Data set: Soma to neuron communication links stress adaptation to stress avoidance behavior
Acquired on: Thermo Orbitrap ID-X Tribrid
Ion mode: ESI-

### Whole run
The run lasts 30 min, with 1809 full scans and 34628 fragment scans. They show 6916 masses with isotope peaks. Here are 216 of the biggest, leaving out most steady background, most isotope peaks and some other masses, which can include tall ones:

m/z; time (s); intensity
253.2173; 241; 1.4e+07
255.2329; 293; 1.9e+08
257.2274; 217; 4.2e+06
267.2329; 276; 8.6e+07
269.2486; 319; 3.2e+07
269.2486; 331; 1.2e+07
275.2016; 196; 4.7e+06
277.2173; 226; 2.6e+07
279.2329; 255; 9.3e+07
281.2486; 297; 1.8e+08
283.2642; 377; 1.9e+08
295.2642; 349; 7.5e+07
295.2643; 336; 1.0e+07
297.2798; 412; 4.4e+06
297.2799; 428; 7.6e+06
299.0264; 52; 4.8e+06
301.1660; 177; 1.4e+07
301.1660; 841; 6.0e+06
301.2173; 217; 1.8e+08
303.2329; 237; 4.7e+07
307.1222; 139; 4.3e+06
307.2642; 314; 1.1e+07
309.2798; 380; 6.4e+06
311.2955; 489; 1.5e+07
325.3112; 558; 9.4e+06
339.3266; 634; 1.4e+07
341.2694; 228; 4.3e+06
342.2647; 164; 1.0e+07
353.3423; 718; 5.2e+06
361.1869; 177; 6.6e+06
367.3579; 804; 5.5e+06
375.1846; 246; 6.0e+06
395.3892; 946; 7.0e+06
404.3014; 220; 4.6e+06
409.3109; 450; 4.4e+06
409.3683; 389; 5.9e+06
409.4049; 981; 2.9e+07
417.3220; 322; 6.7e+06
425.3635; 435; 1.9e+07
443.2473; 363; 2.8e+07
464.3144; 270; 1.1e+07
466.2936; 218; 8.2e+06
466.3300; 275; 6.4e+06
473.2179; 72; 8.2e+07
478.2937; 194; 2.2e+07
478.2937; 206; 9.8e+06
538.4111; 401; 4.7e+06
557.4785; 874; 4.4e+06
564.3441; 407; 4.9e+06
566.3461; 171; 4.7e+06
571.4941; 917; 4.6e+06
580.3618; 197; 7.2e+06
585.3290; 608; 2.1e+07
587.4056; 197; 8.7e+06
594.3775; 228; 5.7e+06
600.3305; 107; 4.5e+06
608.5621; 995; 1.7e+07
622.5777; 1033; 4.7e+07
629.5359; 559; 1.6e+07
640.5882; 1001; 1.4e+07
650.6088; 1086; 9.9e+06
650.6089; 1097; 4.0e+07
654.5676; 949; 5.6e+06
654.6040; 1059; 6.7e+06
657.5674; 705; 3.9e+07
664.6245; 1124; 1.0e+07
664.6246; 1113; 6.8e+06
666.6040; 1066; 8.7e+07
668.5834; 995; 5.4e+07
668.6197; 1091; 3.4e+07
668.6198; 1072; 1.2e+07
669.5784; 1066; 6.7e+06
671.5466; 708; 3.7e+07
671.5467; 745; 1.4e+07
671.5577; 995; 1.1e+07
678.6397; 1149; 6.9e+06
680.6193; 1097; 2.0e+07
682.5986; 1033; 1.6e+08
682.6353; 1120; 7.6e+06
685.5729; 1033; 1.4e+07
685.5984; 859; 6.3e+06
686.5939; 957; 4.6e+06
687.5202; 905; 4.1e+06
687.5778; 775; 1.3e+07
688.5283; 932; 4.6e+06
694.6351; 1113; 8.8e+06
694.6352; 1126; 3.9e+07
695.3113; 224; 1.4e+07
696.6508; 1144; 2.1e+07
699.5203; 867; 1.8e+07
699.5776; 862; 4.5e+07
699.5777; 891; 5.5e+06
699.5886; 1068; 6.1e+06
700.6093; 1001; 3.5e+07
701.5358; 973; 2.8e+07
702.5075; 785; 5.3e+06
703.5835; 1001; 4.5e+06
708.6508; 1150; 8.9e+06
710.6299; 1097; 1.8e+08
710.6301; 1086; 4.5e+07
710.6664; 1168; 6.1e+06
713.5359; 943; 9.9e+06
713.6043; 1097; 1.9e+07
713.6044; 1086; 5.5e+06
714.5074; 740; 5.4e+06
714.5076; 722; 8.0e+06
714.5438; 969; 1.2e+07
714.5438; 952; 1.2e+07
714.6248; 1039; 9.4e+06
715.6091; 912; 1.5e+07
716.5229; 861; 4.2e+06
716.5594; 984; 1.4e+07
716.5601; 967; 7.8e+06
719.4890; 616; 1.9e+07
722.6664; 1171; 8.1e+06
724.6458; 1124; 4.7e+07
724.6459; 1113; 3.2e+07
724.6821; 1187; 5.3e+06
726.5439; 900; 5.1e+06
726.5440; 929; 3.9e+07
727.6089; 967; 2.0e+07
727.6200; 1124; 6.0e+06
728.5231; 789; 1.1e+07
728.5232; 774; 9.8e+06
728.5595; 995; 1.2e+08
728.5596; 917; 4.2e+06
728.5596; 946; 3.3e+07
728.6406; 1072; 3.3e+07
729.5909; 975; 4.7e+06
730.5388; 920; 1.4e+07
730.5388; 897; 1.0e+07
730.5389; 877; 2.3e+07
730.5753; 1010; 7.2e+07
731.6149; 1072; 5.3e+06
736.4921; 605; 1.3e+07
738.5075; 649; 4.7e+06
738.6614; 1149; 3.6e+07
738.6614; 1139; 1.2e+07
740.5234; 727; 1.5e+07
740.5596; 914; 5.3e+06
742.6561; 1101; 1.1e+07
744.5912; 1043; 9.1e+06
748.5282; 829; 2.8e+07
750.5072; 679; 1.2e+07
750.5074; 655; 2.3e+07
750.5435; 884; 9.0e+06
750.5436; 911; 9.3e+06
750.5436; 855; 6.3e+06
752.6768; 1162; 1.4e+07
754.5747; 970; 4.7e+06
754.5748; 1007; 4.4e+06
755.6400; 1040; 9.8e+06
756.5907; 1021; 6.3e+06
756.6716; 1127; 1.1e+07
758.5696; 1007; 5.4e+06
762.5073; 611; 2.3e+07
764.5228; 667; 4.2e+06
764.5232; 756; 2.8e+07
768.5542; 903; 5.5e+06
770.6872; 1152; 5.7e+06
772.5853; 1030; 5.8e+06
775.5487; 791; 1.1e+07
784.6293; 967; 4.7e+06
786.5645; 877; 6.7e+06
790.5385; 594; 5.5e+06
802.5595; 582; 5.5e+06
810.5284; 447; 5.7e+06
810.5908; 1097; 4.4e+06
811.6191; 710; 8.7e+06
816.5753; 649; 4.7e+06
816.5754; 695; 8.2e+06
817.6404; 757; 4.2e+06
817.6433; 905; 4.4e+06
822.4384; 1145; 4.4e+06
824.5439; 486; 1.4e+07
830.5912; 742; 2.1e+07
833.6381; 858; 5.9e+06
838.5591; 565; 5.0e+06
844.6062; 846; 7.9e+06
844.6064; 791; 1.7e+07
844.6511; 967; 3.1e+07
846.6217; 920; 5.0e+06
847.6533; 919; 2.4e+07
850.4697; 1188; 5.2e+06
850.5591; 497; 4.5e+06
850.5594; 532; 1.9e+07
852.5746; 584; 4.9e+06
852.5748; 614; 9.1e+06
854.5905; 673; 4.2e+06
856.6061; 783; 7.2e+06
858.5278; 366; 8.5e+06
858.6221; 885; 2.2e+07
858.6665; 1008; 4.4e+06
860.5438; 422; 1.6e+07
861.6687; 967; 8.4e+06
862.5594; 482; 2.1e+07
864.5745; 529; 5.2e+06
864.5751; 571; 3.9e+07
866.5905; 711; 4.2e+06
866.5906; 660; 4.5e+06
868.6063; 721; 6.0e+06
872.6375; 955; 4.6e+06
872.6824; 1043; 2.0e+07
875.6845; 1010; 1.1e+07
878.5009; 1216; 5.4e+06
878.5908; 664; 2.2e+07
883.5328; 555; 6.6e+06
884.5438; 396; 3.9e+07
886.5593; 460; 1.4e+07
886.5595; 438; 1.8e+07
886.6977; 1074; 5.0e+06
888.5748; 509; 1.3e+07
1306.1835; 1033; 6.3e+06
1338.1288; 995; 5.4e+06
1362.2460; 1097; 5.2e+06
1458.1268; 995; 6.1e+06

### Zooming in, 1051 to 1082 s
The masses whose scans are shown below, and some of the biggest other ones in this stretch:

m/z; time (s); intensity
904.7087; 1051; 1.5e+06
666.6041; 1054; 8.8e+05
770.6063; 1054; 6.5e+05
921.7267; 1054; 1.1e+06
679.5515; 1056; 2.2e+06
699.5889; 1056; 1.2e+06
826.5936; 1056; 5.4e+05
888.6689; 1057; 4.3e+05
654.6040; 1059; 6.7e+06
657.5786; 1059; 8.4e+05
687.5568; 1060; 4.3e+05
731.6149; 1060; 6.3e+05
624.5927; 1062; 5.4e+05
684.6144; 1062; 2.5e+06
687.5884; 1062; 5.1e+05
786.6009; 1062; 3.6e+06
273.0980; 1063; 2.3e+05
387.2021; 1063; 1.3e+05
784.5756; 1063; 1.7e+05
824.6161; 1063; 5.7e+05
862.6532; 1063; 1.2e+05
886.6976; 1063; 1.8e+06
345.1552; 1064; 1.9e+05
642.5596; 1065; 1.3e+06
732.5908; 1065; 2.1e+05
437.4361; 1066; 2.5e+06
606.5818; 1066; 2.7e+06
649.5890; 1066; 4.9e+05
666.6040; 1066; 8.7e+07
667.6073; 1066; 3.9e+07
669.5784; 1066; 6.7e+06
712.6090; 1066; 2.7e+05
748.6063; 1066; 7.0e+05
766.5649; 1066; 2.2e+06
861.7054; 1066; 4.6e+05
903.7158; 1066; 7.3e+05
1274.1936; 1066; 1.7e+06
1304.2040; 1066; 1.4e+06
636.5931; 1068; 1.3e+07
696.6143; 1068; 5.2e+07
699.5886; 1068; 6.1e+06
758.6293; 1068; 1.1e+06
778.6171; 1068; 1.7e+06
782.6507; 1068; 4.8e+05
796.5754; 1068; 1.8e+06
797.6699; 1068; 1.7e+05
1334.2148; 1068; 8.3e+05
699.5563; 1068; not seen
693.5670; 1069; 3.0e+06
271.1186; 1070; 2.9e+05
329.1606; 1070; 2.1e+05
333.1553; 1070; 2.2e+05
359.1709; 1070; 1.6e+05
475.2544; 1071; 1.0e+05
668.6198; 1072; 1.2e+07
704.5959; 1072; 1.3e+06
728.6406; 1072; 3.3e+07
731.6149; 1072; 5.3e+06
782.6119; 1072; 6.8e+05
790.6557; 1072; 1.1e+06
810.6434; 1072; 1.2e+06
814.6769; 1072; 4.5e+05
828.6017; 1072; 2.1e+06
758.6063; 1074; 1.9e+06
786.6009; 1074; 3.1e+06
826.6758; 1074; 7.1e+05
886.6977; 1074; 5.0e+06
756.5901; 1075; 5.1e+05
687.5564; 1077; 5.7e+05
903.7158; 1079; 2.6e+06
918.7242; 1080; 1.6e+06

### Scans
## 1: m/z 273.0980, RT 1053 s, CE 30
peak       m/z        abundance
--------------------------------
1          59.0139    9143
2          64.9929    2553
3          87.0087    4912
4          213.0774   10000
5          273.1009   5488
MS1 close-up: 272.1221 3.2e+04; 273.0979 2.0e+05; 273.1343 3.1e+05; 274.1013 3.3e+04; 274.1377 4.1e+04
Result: Composition C12H17O7-; not identified further.
Peak formulas, by exact mass:
  m/z 273.1009 C12H17O7- precursor
  m/z 213.0774 C10H13O5- (C2H4O2 lost)
  m/z 87.0087 C3H3O3-
  m/z 59.0139 C2H3O2-

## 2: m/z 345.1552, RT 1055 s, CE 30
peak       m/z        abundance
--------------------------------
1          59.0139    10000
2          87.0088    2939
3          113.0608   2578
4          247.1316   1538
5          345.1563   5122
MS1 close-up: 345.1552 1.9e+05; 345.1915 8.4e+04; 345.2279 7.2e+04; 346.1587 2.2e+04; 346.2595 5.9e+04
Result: Composition C16H25O8-; not identified further.
Peak formulas, by exact mass:
  m/z 345.1563 C16H25O8- precursor
  m/z 113.0608 C6H9O2-
  m/z 87.0088 C3H3O3-
  m/z 59.0139 C2H3O2-

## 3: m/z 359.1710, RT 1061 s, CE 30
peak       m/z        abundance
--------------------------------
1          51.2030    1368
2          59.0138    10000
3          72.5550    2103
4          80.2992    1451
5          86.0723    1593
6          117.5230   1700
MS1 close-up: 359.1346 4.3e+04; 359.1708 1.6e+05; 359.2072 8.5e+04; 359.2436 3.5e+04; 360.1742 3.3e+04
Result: Composition C17H27O8-; not identified further. A better scan would help confirm this.
Peak formulas, by exact mass:
  m/z 59.0138 C2H3O2-

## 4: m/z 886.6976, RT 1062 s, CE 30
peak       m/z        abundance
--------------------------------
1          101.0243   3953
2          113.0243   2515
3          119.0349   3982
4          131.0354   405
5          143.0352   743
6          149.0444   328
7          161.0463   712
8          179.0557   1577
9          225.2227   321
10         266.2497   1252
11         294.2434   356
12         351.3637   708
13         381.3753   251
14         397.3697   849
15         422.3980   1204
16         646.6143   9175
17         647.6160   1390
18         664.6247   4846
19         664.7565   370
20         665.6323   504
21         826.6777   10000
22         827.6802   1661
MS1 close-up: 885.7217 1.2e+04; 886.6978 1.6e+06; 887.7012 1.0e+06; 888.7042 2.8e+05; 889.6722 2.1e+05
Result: Likely formula C48H93NO9 ([M+CH3COO]-, ion C50H96NO11-).
Peak formulas, by exact mass:
  m/z 826.6777 C48H92NO9- (C2H4O2 lost)
  m/z 664.6247 C42H82NO4-
  m/z 646.6143 C42H80NO3-
  m/z 397.3697 C25H49O3-
  m/z 351.3637 C24H47O-
  m/z 266.2497 C17H32NO-
  m/z 179.0557 C6H11O6-
  m/z 161.0463 C6H9O5-
  m/z 143.0352 C6H7O4-
  m/z 131.0354 C5H7O4-
  m/z 119.0349 C4H7O4-
  m/z 113.0243 C5H5O3-
  m/z 101.0243 C4H5O3-

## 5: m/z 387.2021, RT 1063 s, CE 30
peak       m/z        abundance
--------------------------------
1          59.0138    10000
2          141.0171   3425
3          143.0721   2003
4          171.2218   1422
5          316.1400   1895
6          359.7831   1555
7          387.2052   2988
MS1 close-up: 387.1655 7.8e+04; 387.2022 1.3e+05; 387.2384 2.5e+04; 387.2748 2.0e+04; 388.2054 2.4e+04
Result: Tentative composition C19H31O8-. A better scan would help confirm this. The spectrum may be mixed.
Peak formulas, by exact mass:
  m/z 387.2052 C19H31O8- precursor
  m/z 143.0721 C7H11O3-
  m/z 59.0138 C2H3O2-

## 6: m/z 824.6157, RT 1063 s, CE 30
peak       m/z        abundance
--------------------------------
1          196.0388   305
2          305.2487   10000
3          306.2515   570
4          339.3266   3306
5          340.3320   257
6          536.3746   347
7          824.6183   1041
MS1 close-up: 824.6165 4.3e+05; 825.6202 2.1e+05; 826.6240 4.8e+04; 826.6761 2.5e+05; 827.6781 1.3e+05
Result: PE 20:3_22:0, C47H88NO8P, [M-H]-; phosphatidylethanolamine by its class-specific fragments.
Peak formulas, by exact mass:
  m/z 824.6183 C47H87NO8P- precursor
  m/z 339.3266 C22H43O2-
  m/z 305.2487 C20H33O2-

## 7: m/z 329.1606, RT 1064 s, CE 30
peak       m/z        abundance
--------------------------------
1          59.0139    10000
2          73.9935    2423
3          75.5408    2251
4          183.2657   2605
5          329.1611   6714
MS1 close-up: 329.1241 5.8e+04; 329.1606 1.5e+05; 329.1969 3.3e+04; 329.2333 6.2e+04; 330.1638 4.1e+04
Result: Composition C16H25O7-; not identified further. A better scan would help confirm this. The spectrum may be mixed.
Peak formulas, by exact mass:
  m/z 329.1611 C16H25O7- precursor
  m/z 59.0139 C2H3O2-

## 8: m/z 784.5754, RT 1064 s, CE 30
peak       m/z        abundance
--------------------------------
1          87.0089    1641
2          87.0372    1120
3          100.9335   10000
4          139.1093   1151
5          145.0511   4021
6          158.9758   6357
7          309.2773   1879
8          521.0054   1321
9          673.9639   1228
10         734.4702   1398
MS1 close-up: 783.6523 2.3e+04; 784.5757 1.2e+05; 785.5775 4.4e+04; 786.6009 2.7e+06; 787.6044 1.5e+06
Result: No confident formula. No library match.

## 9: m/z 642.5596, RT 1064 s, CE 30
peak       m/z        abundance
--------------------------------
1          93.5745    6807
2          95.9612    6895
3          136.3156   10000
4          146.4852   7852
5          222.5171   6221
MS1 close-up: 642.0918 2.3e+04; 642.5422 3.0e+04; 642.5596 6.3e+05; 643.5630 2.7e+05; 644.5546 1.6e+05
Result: Composition C39H77ClNO3-; not identified further. Another ion of the same compound would help confirm this. Some main peaks are unassigned, so the spectrum may be mixed.

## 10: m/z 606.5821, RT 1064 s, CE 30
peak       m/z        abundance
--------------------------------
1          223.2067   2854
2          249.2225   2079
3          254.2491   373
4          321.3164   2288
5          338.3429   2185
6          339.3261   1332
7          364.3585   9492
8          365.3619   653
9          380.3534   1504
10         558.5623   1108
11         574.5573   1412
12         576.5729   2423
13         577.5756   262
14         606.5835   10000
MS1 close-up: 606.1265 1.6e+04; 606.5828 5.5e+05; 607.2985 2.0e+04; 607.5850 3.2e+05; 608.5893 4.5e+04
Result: Appears at about the same time as scan 9, and together they fit one molecule, C39H77NO3, as [M+Cl]- there and [M-H]- here. The ion is then C39H76NO3-.
Peak formulas, by exact mass:
  m/z 606.5835 C39H76NO3- precursor
  m/z 576.5729 C38H74NO2- (CH2O lost)
  m/z 574.5573 C38H72NO2- (CH4O lost)
  m/z 558.5623 C38H72NO- (CH4O2 lost)
  m/z 380.3534 C24H46NO2-
  m/z 364.3585 C24H46NO-
  m/z 339.3261 C22H43O2-
  m/z 338.3429 C22H44NO-
  m/z 321.3164 C22H41O-
  m/z 249.2225 C17H29O-
  m/z 223.2067 C15H27O-

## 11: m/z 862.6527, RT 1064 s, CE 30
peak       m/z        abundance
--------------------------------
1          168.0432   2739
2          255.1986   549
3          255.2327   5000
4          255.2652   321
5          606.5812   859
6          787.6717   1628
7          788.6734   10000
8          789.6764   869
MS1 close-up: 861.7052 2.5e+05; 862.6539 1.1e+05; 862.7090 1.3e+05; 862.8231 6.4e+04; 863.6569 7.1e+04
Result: Elutes with scan 4, and the two masses fit one molecule, C48H93NO9, as [M+CH3COO]- there and [M+Cl]- here. From this scan alone: Composition C47H93NO10P-; not identified further. A better scan would help confirm this. The spectrum may be mixed.

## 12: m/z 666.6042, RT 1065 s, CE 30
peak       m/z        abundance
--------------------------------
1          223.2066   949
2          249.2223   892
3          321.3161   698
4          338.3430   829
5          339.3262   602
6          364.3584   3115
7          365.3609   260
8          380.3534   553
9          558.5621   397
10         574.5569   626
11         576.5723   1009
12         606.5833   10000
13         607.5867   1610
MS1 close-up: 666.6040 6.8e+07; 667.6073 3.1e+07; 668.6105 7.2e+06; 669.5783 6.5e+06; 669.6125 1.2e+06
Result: Composition C41H80NO5-; not identified further. Likely class: Sphingolipids.
Peak formulas, by exact mass:
  m/z 606.5833 C39H76NO3- (C2H4O2 lost)
  m/z 576.5723 C38H74NO2- (C3H6O3 lost)
  m/z 574.5569 C38H72NO2- (C3H8O3 lost)
  m/z 380.3534 C24H46NO2-
  m/z 364.3584 C24H46NO-
  m/z 339.3262 C22H43O2-
  m/z 338.3430 C22H44NO-
  m/z 321.3161 C22H41O-
  m/z 249.2223 C17H29O-
  m/z 223.2066 C15H27O-

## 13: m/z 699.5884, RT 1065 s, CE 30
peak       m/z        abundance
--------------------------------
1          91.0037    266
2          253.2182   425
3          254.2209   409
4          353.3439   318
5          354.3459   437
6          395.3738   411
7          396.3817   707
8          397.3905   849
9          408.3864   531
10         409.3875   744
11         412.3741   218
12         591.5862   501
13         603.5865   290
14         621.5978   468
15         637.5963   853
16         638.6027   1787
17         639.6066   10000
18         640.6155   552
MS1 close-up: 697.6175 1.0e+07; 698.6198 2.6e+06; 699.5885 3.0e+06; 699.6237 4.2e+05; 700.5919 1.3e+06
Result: Reads as inorganic or metal-containing ion. A better scan would help confirm this.

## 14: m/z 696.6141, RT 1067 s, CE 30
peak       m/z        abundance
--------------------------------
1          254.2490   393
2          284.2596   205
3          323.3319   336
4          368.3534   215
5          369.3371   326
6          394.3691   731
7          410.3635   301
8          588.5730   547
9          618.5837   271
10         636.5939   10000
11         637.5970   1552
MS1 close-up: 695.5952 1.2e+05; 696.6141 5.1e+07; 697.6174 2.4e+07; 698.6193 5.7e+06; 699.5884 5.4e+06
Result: Composition C42H82NO6-; not identified further.
Peak formulas, by exact mass:
  m/z 636.5939 C40H78NO4- (C2H4O2 lost)
  m/z 588.5730 C39H74NO2-
  m/z 394.3691 C25H48NO2-

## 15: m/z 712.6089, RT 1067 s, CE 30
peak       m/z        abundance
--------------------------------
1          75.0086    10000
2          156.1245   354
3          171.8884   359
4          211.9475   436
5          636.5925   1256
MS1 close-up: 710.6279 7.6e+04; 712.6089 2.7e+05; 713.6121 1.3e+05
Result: Tentative composition C42H82NO7-.
Peak formulas, by exact mass:
  m/z 636.5925 C40H78NO4- (C2H4O3 lost)
  m/z 75.0086 C2H3O3-

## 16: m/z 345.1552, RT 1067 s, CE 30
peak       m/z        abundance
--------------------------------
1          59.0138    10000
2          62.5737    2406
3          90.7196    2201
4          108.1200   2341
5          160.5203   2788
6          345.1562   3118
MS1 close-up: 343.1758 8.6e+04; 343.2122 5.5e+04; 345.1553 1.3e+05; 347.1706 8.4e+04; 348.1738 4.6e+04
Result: Composition C16H25O8-; not identified further. A better scan would help confirm this.
Peak formulas, by exact mass:
  m/z 345.1562 C16H25O8- precursor
  m/z 59.0138 C2H3O2-

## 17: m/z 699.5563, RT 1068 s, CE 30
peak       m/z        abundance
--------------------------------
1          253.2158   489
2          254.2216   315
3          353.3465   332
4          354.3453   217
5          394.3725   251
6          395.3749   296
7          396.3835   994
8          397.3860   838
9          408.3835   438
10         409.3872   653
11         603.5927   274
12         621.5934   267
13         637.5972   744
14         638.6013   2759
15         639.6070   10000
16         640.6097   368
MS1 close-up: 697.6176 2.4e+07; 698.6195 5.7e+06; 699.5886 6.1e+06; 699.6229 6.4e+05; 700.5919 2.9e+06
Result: Tentative composition C44H75O6-. Some main peaks are unassigned, so the spectrum may be mixed.

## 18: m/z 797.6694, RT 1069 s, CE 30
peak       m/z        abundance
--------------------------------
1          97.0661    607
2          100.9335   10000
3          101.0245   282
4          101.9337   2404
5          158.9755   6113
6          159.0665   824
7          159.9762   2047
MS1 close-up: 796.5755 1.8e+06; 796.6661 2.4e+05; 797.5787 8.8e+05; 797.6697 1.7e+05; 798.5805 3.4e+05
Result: No confident formula. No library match. The spectrum may be mixed.

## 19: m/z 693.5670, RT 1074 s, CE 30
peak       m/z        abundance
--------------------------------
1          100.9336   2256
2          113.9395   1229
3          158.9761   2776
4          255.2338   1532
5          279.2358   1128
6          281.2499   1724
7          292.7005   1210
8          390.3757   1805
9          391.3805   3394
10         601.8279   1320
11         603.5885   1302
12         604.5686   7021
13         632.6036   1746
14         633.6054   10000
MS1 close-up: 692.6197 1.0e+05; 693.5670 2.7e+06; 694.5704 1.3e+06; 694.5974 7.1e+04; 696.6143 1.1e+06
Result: Tentative composition C42H77O7-. Some main peaks are unassigned, so the spectrum may be mixed.

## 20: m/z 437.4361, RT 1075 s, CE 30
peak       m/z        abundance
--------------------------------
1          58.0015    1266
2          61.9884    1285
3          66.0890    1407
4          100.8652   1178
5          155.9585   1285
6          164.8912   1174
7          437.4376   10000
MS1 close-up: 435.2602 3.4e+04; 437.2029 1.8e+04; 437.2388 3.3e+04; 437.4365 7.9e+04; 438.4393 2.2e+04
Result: Tentative composition C29H57O2-. A better scan would help confirm this.

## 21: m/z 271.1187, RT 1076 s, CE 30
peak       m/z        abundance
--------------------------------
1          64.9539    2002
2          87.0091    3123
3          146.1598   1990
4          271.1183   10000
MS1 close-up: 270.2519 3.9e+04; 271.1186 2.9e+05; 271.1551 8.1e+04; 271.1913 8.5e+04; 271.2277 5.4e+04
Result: Composition C13H19O6-; not identified further. A better scan would help confirm this.

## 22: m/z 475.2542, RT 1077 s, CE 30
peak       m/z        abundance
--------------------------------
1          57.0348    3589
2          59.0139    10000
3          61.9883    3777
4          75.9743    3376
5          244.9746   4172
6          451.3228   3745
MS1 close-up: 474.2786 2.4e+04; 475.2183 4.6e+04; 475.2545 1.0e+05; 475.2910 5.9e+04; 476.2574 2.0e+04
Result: Composition C23H39O10-; not identified further. Another ion of the same compound would help confirm this. Some main peaks are unassigned, so the spectrum may be mixed. The spectrum may be mixed.

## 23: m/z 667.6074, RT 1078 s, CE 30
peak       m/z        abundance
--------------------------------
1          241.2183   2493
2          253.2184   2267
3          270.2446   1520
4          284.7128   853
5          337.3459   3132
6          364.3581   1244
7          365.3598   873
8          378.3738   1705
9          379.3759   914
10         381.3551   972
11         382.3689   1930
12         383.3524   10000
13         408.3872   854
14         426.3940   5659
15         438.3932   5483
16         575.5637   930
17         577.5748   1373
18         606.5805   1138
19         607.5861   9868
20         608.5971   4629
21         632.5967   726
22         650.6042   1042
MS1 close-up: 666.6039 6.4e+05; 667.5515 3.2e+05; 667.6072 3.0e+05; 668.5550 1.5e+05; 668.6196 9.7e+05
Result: Composition C41H80NO5-; not identified further. The selected precursor is its M+1 isotope peak. The spectrum may be mixed.

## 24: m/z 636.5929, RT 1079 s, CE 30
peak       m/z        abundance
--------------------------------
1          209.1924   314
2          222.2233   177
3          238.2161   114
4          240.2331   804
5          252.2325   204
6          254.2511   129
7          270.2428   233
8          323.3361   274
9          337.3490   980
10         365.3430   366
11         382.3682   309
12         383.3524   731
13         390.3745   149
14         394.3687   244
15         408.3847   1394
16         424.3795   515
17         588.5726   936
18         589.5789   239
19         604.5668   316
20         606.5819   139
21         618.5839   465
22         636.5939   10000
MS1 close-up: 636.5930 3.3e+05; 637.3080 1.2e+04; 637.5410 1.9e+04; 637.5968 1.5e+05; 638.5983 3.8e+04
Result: This mass peaks at the same time as that of scan 14, and together they fit one molecule, C40H79NO4, as [M+CH3COO]- there and [M-H]- here. The ion is then C40H78NO4-.
Peak formulas, by exact mass:
  m/z 636.5939 C40H78NO4- precursor
  m/z 618.5839 C40H76NO3- (H2O lost)
  m/z 606.5819 C39H76NO3- (CH2O lost)
  m/z 604.5668 C39H74NO3- (CH4O lost)
  m/z 588.5726 C39H74NO2- (CH4O2 lost)
  m/z 424.3795 C26H50NO3-
  m/z 408.3847 C26H50NO2-
  m/z 394.3687 C25H48NO2-
  m/z 390.3745 C26H48NO-
  m/z 383.3524 C24H47O3-
  m/z 382.3682 C24H48NO2-
  m/z 365.3430 C24H45O2-
  m/z 252.2325 C16H30NO-
  m/z 240.2331 C15H30NO-
  m/z 222.2233 C15H28N-

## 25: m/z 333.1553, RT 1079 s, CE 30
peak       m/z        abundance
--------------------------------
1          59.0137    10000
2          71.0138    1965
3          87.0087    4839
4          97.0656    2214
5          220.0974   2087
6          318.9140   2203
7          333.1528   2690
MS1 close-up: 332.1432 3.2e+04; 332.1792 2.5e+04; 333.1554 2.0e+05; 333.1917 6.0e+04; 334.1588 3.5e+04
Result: Tentative composition C15H25O8-.
Peak formulas, by exact mass:
  m/z 333.1528 C15H25O8- precursor
  m/z 97.0656 C6H9O-
  m/z 87.0087 C3H3O3-
  m/z 71.0138 C3H3O2-
  m/z 59.0137 C2H3O2-

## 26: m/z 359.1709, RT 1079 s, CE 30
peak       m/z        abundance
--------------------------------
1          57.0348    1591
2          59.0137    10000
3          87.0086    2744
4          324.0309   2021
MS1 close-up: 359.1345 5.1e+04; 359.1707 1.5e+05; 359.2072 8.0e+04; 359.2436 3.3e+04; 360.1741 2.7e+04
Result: Composition C17H27O8-; not identified further.
Peak formulas, by exact mass:
  m/z 87.0086 C3H3O3-
  m/z 59.0137 C2H3O2-
  m/z 57.0348 C3H5O-

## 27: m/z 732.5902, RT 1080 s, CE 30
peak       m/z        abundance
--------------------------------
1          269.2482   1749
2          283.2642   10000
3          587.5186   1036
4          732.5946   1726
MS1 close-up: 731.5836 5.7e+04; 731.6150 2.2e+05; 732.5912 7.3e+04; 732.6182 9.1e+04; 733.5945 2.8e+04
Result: Composition C41H83NO7P-; not identified further. Likely class: Glycerophospholipids.
Peak formulas, by exact mass:
  m/z 732.5946 C41H83NO7P- precursor
  m/z 587.5186 C35H72O4P-
  m/z 283.2642 C18H35O2-
  m/z 269.2482 C17H33O2-

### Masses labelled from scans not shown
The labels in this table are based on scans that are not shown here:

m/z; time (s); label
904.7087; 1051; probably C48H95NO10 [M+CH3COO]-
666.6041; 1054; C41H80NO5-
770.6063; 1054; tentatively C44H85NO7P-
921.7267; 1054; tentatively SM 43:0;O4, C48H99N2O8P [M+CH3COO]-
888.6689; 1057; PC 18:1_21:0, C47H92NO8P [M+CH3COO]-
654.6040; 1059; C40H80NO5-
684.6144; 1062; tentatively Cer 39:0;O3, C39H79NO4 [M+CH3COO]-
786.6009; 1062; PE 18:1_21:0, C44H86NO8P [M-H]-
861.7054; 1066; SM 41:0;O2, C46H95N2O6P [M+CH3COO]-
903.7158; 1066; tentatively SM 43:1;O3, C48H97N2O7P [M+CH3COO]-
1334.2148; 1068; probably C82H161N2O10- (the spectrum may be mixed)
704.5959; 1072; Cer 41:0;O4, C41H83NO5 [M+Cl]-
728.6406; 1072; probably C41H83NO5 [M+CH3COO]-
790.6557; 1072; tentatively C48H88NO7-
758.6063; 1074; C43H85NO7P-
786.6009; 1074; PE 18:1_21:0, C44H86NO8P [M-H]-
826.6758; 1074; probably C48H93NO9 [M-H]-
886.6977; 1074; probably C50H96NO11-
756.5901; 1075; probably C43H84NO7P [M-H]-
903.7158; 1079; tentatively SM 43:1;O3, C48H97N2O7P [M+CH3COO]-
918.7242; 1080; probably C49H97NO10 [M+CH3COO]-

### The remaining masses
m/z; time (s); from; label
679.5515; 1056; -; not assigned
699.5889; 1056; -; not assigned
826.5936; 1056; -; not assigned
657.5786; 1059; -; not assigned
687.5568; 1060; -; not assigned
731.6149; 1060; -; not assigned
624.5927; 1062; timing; probably [M-H]- of the molecule that gives 684.6144 (tentatively Cer 39:0;O3)
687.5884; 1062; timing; probably [M+NO3]- of the molecule that gives 684.6144 (tentatively Cer 39:0;O3)
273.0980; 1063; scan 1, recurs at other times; C12H17O7- (perhaps background, or a peak's tail)
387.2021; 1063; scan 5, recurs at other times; tentatively C19H31O8- (the spectrum may be mixed) (perhaps background, or a peak's tail)
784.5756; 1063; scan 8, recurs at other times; not assigned (perhaps background, or a peak's tail)
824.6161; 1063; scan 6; PE 20:3_22:0, C47H88NO8P [M-H]-
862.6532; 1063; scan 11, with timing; probably C47H93NO10P- (the spectrum may be mixed), though it may just be [M+Cl]- of the molecule that gives 886.6976 (C48H93NO9)
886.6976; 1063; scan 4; probably C48H93NO9 [M+CH3COO]-
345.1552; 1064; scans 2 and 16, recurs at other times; C16H25O8- (perhaps background, or a peak's tail)
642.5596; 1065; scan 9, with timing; probably [M+Cl]- of the molecule that gives 666.6040 (C39H77NO3)
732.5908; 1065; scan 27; C41H83NO7P-
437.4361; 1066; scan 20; tentatively C29H57O2-
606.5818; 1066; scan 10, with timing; probably [M-H]- of the molecule that gives 666.6040 (C39H77NO3)
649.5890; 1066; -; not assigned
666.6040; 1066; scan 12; C41H80NO5-, which with 606.5818, 642.5596 and 669.5784 fits [M+CH3COO]- of C39H77NO3
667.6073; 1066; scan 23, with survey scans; probably an isotope peak of 666.6040
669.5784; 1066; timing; probably [M+NO3]- of the molecule that gives 666.6040 (C39H77NO3)
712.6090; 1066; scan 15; tentatively C42H82NO7-, which with 748.6063 fits [M+HCOO]- of C41H81NO5
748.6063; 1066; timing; probably [M-H+CH3COONa]- of the molecule that gives 712.6090 (tentatively C41H81NO5)
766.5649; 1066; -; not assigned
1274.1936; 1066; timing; probably [2M-H]- of the molecule that gives 696.6143 (C40H79NO4)
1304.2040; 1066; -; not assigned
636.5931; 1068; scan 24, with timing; probably [M-H]- of the molecule that gives 696.6143 (C40H79NO4)
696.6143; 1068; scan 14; C42H82NO6-, which with 636.5931, 699.5886 and 1274.1936 fits [M+CH3COO]- of C40H79NO4
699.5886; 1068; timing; probably [M+NO3]- of the molecule that gives 696.6143 (C40H79NO4)
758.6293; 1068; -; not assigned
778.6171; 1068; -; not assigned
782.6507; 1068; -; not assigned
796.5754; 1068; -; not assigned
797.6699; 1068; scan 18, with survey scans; probably an isotope peak of 796.6659
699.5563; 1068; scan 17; tentatively C44H75O6- (the spectrum may be mixed) (not in the survey scan, so doubtful)
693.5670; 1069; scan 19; tentatively C42H77O7- (the spectrum may be mixed)
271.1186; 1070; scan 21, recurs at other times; probably C13H19O6- (perhaps background, or a peak's tail)
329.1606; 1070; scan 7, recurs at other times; probably C16H25O7- (the spectrum may be mixed) (perhaps background, or a peak's tail)
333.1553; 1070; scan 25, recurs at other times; tentatively C15H25O8- (perhaps background, or a peak's tail)
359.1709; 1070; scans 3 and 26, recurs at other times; probably C17H27O8- (perhaps background, or a peak's tail)
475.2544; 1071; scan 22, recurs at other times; probably C23H39O10- (the spectrum may be mixed) (perhaps background, or a peak's tail)
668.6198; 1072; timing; probably [M-H]- of the molecule that gives 704.5959 (Cer 41:0;O4)
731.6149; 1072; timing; probably [M+NO3]- of the molecule that gives 704.5959 (Cer 41:0;O4)
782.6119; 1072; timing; probably [M+CF3COO]- of the molecule that gives 704.5959 (Cer 41:0;O4)
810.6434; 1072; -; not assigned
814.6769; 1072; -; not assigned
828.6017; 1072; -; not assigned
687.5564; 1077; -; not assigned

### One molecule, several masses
- At 1062 s, 3 masses probably come from one molecule, tentatively Cer 39:0;O3 (C39H79NO4): 684.6144 [M+CH3COO]-, 624.5927 [M-H]- and 687.5884 [M+NO3]-.
- At 1066 s, 4 masses probably come from one molecule, C39H77NO3: 666.6040 [M+CH3COO]-, 606.5818 [M-H]-, 642.5596 [M+Cl]- and 669.5784 [M+NO3]-.
- At 1066 s, 2 masses probably come from one molecule, C41H81NO5: 712.6090 [M+HCOO]- and 748.6063 [M-H+CH3COONa]-.
- At 1068 s, 4 masses probably come from one molecule, C40H79NO4: 696.6143 [M+CH3COO]-, 636.5931 [M-H]-, 699.5886 [M+NO3]- and 1274.1936 [2M-H]-.
- At 1072 s, 4 masses probably come from one molecule, Cer 41:0;O4 (C41H83NO5): 704.5959 [M+Cl]-, 668.6198 [M-H]-, 731.6149 [M+NO3]- and 782.6119 [M+CF3COO]-.